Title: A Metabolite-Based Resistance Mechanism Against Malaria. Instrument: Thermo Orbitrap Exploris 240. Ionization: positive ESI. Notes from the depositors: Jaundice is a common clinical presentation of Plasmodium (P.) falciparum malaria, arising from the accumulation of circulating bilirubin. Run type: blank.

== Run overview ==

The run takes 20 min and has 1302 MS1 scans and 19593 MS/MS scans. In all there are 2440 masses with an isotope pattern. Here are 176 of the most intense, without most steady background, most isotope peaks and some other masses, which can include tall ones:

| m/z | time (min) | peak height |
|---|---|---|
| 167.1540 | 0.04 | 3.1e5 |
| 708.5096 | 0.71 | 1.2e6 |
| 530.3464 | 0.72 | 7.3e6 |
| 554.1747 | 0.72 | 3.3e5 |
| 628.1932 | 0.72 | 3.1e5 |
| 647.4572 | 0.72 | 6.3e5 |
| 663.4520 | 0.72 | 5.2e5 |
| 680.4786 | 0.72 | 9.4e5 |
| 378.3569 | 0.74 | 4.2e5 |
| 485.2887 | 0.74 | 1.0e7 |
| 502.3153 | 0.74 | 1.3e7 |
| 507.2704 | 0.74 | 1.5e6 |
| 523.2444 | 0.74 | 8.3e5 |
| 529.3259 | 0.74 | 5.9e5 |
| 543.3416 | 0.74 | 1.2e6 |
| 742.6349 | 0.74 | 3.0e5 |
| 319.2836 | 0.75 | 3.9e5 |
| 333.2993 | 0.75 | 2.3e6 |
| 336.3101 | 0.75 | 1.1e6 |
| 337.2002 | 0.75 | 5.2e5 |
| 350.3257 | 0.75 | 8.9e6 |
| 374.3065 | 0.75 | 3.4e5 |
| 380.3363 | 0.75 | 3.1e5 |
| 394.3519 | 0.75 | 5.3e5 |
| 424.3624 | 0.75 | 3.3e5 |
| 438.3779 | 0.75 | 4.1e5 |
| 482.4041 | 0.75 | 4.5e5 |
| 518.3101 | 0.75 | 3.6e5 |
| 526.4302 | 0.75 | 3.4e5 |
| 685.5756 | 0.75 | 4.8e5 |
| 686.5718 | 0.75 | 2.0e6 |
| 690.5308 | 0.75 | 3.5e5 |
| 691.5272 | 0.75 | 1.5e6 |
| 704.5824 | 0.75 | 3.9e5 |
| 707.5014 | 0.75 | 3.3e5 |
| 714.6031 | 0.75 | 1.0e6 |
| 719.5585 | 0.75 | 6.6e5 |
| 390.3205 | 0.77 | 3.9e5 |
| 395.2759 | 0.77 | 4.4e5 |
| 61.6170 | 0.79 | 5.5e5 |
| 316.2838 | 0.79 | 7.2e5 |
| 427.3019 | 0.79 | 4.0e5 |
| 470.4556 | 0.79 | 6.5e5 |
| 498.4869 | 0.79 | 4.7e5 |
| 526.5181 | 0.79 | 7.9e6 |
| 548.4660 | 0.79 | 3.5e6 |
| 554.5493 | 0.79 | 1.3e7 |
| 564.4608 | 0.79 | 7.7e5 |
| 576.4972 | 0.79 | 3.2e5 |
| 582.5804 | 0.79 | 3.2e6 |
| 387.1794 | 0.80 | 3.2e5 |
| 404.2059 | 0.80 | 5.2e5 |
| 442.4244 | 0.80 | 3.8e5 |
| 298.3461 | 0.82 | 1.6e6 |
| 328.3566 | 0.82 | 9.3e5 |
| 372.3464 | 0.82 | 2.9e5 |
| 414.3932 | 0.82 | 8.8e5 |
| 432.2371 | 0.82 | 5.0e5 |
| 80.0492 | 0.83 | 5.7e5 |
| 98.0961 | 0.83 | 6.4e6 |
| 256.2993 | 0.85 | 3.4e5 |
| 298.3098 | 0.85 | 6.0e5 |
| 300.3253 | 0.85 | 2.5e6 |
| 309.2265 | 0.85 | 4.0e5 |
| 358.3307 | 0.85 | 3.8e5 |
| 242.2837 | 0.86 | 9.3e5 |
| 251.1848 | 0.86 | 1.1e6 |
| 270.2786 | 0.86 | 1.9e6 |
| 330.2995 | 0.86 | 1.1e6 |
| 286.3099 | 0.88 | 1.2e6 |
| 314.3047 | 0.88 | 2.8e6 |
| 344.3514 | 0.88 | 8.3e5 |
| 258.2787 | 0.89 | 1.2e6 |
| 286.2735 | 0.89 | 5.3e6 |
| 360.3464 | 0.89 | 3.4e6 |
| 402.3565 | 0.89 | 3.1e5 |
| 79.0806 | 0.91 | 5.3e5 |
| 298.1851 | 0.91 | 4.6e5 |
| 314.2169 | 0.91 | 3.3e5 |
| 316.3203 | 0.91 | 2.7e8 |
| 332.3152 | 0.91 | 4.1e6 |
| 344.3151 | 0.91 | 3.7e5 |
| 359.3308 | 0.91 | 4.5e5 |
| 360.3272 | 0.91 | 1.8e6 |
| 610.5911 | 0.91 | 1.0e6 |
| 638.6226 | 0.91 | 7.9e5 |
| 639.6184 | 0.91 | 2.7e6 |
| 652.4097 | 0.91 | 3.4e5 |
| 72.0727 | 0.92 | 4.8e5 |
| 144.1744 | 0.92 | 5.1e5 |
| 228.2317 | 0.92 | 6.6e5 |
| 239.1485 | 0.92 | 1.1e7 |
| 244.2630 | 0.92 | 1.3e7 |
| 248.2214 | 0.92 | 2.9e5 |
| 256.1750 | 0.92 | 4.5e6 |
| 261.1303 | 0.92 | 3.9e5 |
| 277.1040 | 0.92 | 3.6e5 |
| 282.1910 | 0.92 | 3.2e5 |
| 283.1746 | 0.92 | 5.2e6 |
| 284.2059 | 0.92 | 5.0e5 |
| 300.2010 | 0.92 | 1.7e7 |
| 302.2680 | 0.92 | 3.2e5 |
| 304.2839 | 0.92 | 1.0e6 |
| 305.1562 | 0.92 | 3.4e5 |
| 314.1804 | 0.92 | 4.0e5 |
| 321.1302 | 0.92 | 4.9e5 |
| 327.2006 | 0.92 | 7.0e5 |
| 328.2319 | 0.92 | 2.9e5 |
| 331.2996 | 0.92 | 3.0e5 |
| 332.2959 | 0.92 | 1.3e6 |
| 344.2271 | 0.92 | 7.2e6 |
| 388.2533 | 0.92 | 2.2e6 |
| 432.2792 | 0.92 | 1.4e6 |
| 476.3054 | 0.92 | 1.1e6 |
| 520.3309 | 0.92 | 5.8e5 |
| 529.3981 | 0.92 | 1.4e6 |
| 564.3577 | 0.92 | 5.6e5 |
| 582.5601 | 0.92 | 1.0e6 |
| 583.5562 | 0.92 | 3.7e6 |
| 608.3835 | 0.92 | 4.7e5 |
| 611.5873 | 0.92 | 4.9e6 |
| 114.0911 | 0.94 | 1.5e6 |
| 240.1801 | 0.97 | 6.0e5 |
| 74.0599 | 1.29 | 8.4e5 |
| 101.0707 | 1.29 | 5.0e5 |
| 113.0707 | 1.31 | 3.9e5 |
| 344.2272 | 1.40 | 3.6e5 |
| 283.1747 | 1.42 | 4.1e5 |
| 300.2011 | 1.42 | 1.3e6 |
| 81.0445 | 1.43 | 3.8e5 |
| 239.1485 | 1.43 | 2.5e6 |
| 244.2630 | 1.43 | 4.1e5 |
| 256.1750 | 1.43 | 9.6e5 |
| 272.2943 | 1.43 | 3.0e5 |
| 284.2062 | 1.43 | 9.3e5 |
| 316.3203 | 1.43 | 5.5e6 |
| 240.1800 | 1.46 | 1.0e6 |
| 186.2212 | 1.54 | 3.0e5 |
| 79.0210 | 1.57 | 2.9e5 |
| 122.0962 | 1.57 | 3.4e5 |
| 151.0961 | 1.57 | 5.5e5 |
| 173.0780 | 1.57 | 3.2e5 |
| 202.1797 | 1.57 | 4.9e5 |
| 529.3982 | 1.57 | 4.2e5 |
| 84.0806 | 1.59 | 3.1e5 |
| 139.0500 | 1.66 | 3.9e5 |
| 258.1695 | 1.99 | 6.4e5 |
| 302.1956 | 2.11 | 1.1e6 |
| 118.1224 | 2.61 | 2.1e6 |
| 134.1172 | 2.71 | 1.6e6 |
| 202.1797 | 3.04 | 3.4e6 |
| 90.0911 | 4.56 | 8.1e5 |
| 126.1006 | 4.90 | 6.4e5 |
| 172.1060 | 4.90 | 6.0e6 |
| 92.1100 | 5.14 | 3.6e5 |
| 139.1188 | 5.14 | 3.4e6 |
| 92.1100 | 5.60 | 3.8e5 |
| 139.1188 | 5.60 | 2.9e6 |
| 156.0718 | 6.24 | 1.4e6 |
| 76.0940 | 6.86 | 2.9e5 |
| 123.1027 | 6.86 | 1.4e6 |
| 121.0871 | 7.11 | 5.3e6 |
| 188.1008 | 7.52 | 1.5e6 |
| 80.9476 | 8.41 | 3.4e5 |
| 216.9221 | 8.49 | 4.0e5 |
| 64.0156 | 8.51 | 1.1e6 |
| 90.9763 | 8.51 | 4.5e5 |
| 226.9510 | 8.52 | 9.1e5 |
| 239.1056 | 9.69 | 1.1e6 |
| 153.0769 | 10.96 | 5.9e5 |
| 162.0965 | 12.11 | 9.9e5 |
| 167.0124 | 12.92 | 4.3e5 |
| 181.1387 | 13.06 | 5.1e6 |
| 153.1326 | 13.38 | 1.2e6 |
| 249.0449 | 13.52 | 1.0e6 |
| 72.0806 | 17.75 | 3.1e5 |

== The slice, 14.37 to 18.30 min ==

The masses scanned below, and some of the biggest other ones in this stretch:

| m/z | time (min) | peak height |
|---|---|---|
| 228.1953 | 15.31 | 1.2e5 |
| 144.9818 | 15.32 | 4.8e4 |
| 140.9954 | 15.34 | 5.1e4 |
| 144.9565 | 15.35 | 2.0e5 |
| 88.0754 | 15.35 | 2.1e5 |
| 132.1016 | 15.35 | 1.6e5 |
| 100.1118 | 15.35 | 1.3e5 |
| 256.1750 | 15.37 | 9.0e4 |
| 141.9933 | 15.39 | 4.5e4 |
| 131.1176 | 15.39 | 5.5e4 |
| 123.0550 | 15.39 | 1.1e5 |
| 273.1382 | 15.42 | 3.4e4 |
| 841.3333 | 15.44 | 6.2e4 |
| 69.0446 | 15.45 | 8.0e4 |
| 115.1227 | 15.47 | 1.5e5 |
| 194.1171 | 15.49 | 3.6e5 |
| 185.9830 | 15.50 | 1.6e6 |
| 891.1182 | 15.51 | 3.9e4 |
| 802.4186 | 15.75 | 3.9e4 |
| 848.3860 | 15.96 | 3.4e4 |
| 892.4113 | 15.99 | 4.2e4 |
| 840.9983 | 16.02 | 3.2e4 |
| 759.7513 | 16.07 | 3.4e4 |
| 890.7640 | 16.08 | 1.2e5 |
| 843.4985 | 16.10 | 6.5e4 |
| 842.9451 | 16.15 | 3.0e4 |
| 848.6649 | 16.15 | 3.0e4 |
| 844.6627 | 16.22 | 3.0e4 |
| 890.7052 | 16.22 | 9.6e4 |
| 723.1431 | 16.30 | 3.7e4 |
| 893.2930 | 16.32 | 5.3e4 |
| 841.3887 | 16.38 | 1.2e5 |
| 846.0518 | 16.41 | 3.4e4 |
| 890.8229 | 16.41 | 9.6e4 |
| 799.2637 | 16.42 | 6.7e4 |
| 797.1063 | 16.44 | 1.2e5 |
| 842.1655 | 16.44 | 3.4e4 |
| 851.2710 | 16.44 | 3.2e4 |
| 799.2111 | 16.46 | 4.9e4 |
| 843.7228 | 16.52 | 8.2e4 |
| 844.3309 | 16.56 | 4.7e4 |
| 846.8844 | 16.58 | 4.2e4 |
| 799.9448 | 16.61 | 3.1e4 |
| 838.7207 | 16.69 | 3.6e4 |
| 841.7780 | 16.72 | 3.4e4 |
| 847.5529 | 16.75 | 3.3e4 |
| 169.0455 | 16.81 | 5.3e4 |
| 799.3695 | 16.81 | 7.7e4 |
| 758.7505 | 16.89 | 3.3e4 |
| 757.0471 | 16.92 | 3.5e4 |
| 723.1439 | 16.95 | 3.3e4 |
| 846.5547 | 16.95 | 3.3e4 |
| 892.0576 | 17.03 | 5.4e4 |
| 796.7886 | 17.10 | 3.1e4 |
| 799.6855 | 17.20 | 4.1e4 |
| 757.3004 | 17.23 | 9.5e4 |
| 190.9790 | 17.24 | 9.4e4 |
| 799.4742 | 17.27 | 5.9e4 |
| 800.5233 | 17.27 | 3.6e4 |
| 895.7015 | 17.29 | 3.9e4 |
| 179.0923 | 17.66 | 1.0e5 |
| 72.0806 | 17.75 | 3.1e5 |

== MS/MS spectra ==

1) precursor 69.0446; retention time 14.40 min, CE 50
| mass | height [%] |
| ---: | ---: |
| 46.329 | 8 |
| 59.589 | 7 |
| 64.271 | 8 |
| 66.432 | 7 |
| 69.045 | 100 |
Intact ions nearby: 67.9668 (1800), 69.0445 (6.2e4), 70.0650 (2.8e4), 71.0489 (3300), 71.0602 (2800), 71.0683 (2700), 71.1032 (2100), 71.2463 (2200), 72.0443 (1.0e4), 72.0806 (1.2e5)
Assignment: The ion is C3H5N2+. Possibly formed in the source.

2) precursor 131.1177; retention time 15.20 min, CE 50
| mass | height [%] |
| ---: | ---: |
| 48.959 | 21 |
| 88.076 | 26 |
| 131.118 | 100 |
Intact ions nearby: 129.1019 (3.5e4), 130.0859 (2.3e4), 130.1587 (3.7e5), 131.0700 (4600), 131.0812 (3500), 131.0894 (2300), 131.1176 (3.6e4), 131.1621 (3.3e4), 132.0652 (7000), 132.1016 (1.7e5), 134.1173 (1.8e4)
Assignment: Ion C6H15N2O+, likely [M+H]+ of C6H14N2O; structure open. Estimated probability 0.79. The spectrum may be mixed.

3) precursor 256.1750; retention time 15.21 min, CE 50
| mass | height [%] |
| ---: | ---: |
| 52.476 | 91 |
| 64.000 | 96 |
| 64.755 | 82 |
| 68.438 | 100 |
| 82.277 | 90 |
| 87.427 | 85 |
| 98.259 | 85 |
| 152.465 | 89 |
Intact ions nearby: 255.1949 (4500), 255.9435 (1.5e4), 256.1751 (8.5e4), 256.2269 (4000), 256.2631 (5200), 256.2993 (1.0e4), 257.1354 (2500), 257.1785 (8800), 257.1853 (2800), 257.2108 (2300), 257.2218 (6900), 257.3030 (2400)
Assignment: The ion is C10H26NO6+. This ion alone may not settle the call. Some main peaks are unassigned, so the spectrum may be mixed.

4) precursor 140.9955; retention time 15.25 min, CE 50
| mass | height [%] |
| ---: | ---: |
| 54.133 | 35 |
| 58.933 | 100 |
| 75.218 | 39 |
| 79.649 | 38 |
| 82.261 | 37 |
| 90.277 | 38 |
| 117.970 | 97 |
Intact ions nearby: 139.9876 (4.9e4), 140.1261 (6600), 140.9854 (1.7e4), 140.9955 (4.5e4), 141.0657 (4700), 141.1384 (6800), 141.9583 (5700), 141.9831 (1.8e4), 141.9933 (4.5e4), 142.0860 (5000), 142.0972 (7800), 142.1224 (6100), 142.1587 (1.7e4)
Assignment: Likely inorganic or metal-containing ion. This scan alone may not settle the call. Estimated probability 0.78.

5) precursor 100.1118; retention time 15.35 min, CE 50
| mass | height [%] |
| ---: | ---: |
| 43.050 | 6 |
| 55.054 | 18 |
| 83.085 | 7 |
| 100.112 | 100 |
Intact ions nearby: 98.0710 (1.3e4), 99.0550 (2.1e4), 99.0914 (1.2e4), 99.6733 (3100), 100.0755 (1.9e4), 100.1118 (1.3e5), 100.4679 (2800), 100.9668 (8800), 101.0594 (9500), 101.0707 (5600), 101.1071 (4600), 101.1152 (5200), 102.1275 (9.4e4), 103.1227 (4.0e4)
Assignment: The ion is C6H14N+. Estimated probability 1.00.

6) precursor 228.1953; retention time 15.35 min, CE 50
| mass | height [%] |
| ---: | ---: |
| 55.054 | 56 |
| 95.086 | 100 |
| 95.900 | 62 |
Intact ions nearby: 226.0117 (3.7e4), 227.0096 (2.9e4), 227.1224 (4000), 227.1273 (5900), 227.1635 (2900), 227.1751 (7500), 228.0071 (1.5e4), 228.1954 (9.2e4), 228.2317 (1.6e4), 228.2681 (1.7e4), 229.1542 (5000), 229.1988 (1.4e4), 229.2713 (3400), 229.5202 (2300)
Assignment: The ion is C13H26NO2+. Estimated probability 0.98.

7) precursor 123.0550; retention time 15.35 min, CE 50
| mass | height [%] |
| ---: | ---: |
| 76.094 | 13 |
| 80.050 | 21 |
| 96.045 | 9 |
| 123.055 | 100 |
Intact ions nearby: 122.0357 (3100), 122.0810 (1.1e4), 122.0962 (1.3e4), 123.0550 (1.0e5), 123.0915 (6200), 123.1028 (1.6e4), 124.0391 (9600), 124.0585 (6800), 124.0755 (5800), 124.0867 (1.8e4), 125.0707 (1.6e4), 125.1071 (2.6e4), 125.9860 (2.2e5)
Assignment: Ion C6H7N2O+, likely [M+H]+ of C6H6N2O; structure open. Estimated probability 0.75.
Chance of each structure for C6H6N2O [M+H]+: Nicotinamide, NC(=O)c1cccnc1 0.32; Isonicotinamide, NC(=O)c1ccncc1 0.12; not listed 0.56

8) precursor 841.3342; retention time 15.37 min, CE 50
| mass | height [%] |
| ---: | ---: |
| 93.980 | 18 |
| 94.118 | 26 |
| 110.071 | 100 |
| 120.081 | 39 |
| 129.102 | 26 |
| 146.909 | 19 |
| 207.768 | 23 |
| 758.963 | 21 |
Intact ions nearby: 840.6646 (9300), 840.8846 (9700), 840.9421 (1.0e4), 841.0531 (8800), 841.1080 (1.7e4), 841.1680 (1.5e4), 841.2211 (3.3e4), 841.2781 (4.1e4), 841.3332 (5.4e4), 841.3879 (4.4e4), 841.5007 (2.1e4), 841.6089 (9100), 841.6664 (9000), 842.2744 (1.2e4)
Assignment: Unknown. The spectrum may be mixed.

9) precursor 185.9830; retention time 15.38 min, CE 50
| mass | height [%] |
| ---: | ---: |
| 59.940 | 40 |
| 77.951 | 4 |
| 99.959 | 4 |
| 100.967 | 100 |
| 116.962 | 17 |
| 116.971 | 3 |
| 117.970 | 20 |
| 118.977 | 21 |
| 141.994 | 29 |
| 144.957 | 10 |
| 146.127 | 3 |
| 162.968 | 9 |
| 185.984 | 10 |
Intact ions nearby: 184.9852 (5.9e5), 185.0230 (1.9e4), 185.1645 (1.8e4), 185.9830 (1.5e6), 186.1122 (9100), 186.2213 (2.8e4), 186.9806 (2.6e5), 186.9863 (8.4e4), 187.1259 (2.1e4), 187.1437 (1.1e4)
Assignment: Likely inorganic or metal-containing ion. Estimated probability 0.80.

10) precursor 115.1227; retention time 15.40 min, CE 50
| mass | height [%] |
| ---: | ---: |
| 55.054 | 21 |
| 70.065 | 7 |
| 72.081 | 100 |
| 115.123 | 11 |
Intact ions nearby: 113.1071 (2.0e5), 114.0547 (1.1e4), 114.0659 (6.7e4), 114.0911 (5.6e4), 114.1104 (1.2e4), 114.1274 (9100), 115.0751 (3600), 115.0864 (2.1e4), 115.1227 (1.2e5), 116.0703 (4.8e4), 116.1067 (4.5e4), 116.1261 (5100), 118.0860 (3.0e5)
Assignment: Fragments: 72.081 C4H10N+, 70.065 C4H8N+, 55.054 C4H7+. Ion C6H15N2+, likely [M+H]+ of C6H14N2; structure open. Estimated probability 0.74.
Chance of each structure for C6H14N2 [M+H]+: 2,4,5-trimethylimidazolidine, CC1NC(C)C(C)N1 0.05; 2-methyl-1,3-diazepane, CC1NCCCCN1 0.04; N'-ethenylbutane-1,4-diamine, C=CNCCCCN 0.04; 2-(aziridin-1-yl)-2-methylpropan-1-amine, CC(C)(CN)N1CC1 0.03; not listed 0.84

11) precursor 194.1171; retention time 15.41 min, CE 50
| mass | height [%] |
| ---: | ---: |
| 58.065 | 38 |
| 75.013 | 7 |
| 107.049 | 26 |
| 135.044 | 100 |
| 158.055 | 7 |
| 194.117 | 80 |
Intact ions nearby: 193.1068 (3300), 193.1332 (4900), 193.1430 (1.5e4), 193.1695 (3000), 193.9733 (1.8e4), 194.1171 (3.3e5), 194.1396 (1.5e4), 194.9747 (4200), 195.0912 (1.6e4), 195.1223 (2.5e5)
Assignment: Losses from the precursor: C3H9N to 135.044.

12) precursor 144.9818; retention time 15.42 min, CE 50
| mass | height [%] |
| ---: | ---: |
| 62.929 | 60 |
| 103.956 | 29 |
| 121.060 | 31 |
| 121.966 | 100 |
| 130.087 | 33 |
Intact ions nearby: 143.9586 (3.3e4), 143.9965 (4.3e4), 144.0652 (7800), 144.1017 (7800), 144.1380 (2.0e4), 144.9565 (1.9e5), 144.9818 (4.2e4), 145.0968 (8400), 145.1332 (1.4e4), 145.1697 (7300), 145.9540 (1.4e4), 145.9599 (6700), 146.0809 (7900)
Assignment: Likely inorganic or metal-containing ion. Estimated probability 0.65. The spectrum may be mixed.

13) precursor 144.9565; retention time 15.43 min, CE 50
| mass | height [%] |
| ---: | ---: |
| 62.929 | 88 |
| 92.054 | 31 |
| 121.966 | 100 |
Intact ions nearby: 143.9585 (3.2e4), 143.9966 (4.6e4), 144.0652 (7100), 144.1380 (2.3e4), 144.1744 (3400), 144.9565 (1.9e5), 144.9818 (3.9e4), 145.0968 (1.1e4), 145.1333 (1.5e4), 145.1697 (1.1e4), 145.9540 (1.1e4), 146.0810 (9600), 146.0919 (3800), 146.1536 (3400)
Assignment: Likely inorganic or metal-containing ion. Estimated probability 0.80.

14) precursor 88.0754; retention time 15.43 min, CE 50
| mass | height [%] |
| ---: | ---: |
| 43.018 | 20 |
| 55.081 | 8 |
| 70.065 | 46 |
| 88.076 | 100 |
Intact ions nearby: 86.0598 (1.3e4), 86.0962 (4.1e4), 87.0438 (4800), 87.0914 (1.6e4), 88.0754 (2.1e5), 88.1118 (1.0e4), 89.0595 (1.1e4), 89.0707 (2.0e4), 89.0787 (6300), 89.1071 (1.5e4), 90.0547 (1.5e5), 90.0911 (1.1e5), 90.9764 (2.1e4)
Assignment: Ion C4H10NO+, likely [M+H]+ of C4H9NO; structure open. Estimated probability 0.79.

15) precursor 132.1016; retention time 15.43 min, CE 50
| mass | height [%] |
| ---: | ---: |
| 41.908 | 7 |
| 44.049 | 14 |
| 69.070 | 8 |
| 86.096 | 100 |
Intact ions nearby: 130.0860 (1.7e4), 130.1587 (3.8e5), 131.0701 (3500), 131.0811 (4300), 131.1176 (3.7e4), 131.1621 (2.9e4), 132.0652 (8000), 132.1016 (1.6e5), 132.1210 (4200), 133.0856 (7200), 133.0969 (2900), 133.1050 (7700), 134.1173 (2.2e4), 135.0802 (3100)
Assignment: Assigned ions: 86.096 C5H12N+, 69.070 C5H9+, 44.049 C2H6N+. Likely Leucine, CC(C)CC(N)C(=O)O or a close isomer (C6H13NO2, [M+H]+). Estimated probability 0.82. Likely class: Carboxylic acids and derivatives.

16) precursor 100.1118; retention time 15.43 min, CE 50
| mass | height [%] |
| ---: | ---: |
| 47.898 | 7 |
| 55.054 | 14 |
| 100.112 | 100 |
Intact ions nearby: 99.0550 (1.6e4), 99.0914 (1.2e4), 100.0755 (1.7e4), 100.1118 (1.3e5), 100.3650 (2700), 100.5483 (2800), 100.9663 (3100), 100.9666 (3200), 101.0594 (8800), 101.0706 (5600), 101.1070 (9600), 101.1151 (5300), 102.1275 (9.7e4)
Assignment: The ion is C6H14N+. This scan alone may not settle the call. Estimated probability 0.98.

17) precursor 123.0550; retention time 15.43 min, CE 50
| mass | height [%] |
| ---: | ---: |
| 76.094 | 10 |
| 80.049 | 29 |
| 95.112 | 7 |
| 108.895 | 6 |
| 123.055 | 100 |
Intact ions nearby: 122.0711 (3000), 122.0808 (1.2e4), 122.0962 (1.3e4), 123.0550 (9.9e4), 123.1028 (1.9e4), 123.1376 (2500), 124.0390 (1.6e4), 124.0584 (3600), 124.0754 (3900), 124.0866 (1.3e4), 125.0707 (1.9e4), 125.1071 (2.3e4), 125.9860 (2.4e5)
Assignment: Ion C6H7N2O+, likely [M+H]+ of C6H6N2O; structure open. Estimated probability 0.75.
Chance of each structure for C6H6N2O [M+H]+: Nicotinamide, NC(=O)c1cccnc1 0.32; Isonicotinamide, NC(=O)c1ccncc1 0.10; 4H-pyrrolo[1,2-e][1,2,5]oxadiazine, C1=NOc2cccn2C1 0.05; not listed 0.53

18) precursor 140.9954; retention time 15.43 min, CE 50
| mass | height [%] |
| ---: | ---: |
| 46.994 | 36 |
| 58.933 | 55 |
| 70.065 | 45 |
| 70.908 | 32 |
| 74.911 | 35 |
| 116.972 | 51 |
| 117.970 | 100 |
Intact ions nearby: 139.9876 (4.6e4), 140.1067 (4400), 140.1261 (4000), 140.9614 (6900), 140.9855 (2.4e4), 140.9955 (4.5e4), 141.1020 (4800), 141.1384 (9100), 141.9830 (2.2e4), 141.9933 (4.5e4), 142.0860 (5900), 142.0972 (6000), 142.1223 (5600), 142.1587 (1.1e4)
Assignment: Likely inorganic or metal-containing ion. This scan alone may not settle the call. Estimated probability 0.78. The spectrum may be mixed.

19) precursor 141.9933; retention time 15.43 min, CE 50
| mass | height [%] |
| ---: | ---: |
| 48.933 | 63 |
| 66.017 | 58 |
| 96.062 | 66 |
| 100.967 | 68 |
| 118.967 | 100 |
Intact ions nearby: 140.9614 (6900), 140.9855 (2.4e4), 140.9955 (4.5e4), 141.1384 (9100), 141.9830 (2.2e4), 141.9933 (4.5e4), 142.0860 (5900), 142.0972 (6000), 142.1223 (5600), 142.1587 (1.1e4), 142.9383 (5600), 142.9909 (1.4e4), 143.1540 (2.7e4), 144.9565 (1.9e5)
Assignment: Likely inorganic or metal-containing ion. Estimated probability 0.65. The spectrum may be mixed.

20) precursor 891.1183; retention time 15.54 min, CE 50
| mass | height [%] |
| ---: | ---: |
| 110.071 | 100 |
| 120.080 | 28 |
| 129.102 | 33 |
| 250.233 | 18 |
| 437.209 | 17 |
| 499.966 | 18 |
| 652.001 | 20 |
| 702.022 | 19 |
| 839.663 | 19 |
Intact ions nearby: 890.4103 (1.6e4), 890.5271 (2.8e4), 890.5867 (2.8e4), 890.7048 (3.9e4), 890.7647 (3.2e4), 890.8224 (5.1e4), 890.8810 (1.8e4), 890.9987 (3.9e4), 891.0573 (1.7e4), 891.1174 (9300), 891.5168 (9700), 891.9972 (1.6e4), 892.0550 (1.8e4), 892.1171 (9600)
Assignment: Unassigned. The spectrum may be mixed.

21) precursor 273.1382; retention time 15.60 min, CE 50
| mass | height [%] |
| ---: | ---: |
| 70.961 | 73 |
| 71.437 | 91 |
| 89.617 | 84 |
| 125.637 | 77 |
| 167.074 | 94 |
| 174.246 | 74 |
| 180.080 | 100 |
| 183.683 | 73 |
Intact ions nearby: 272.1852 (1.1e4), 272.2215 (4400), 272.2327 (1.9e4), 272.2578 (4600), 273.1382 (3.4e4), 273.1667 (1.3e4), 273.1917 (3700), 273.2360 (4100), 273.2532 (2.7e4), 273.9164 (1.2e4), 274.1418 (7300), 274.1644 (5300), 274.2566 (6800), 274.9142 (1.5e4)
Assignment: The ion is C19H17N2+. This scan alone may not settle the call. Some main peaks are unassigned, so the spectrum may be mixed. The spectrum may be mixed.

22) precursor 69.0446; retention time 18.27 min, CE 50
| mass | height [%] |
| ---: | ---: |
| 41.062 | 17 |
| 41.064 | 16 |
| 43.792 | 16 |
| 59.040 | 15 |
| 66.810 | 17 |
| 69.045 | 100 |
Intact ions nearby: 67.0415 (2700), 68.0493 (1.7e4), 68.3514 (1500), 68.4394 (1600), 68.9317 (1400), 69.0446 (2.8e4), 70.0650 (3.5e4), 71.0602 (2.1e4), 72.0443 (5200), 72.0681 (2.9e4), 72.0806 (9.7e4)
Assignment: Tentative composition C3H5N2+. Possibly formed in the source.

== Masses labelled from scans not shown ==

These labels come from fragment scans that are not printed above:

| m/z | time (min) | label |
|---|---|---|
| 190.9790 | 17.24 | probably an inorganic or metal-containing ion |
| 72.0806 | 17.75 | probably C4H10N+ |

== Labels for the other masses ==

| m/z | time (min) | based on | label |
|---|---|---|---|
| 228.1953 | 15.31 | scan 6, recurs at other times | C13H26NO2+ (perhaps background, or a peak's tail) |
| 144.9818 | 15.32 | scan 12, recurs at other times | probably an inorganic or metal-containing ion (perhaps background, or a peak's tail) |
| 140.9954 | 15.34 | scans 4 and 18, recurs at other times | probably an inorganic or metal-containing ion (perhaps background, or a peak's tail) |
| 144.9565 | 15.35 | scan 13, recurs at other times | probably an inorganic or metal-containing ion (perhaps background, or a peak's tail) |
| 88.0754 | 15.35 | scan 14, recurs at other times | probably C4H9NO [M+H]+ (perhaps background, or a peak's tail) |
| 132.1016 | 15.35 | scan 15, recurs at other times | likely Leucine or an isomer, C6H13NO2 [M+H]+ (perhaps background, or a peak's tail) |
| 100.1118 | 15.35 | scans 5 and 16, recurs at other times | C6H14N+ (perhaps background, or a peak's tail) |
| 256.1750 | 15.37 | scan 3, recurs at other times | probably C10H26NO6+ (the spectrum may be mixed) (perhaps background, or a peak's tail) |
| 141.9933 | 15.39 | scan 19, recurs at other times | probably an inorganic or metal-containing ion (perhaps background, or a peak's tail) |
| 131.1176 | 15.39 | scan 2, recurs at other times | probably C6H14N2O [M+H]+ (the spectrum may be mixed) (perhaps background, or a peak's tail) |
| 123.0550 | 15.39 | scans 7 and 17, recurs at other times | probably C6H6N2O [M+H]+ (perhaps background, or a peak's tail) |
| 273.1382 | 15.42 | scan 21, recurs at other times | probably C19H17N2+ (the spectrum may be mixed) (perhaps background, or a peak's tail) |
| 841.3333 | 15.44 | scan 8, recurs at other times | not assigned (perhaps background, or a peak's tail) |
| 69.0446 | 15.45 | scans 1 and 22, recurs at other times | probably C3H5N2+ (perhaps background, or a peak's tail) |
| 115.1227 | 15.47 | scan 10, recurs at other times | probably C6H14N2 [M+H]+ (perhaps background, or a peak's tail) |
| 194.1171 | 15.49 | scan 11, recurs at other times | not assigned (perhaps background, or a peak's tail) |
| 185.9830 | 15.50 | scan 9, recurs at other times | probably an inorganic or metal-containing ion (perhaps background, or a peak's tail) |
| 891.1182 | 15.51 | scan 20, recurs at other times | not assigned (perhaps background, or a peak's tail) |
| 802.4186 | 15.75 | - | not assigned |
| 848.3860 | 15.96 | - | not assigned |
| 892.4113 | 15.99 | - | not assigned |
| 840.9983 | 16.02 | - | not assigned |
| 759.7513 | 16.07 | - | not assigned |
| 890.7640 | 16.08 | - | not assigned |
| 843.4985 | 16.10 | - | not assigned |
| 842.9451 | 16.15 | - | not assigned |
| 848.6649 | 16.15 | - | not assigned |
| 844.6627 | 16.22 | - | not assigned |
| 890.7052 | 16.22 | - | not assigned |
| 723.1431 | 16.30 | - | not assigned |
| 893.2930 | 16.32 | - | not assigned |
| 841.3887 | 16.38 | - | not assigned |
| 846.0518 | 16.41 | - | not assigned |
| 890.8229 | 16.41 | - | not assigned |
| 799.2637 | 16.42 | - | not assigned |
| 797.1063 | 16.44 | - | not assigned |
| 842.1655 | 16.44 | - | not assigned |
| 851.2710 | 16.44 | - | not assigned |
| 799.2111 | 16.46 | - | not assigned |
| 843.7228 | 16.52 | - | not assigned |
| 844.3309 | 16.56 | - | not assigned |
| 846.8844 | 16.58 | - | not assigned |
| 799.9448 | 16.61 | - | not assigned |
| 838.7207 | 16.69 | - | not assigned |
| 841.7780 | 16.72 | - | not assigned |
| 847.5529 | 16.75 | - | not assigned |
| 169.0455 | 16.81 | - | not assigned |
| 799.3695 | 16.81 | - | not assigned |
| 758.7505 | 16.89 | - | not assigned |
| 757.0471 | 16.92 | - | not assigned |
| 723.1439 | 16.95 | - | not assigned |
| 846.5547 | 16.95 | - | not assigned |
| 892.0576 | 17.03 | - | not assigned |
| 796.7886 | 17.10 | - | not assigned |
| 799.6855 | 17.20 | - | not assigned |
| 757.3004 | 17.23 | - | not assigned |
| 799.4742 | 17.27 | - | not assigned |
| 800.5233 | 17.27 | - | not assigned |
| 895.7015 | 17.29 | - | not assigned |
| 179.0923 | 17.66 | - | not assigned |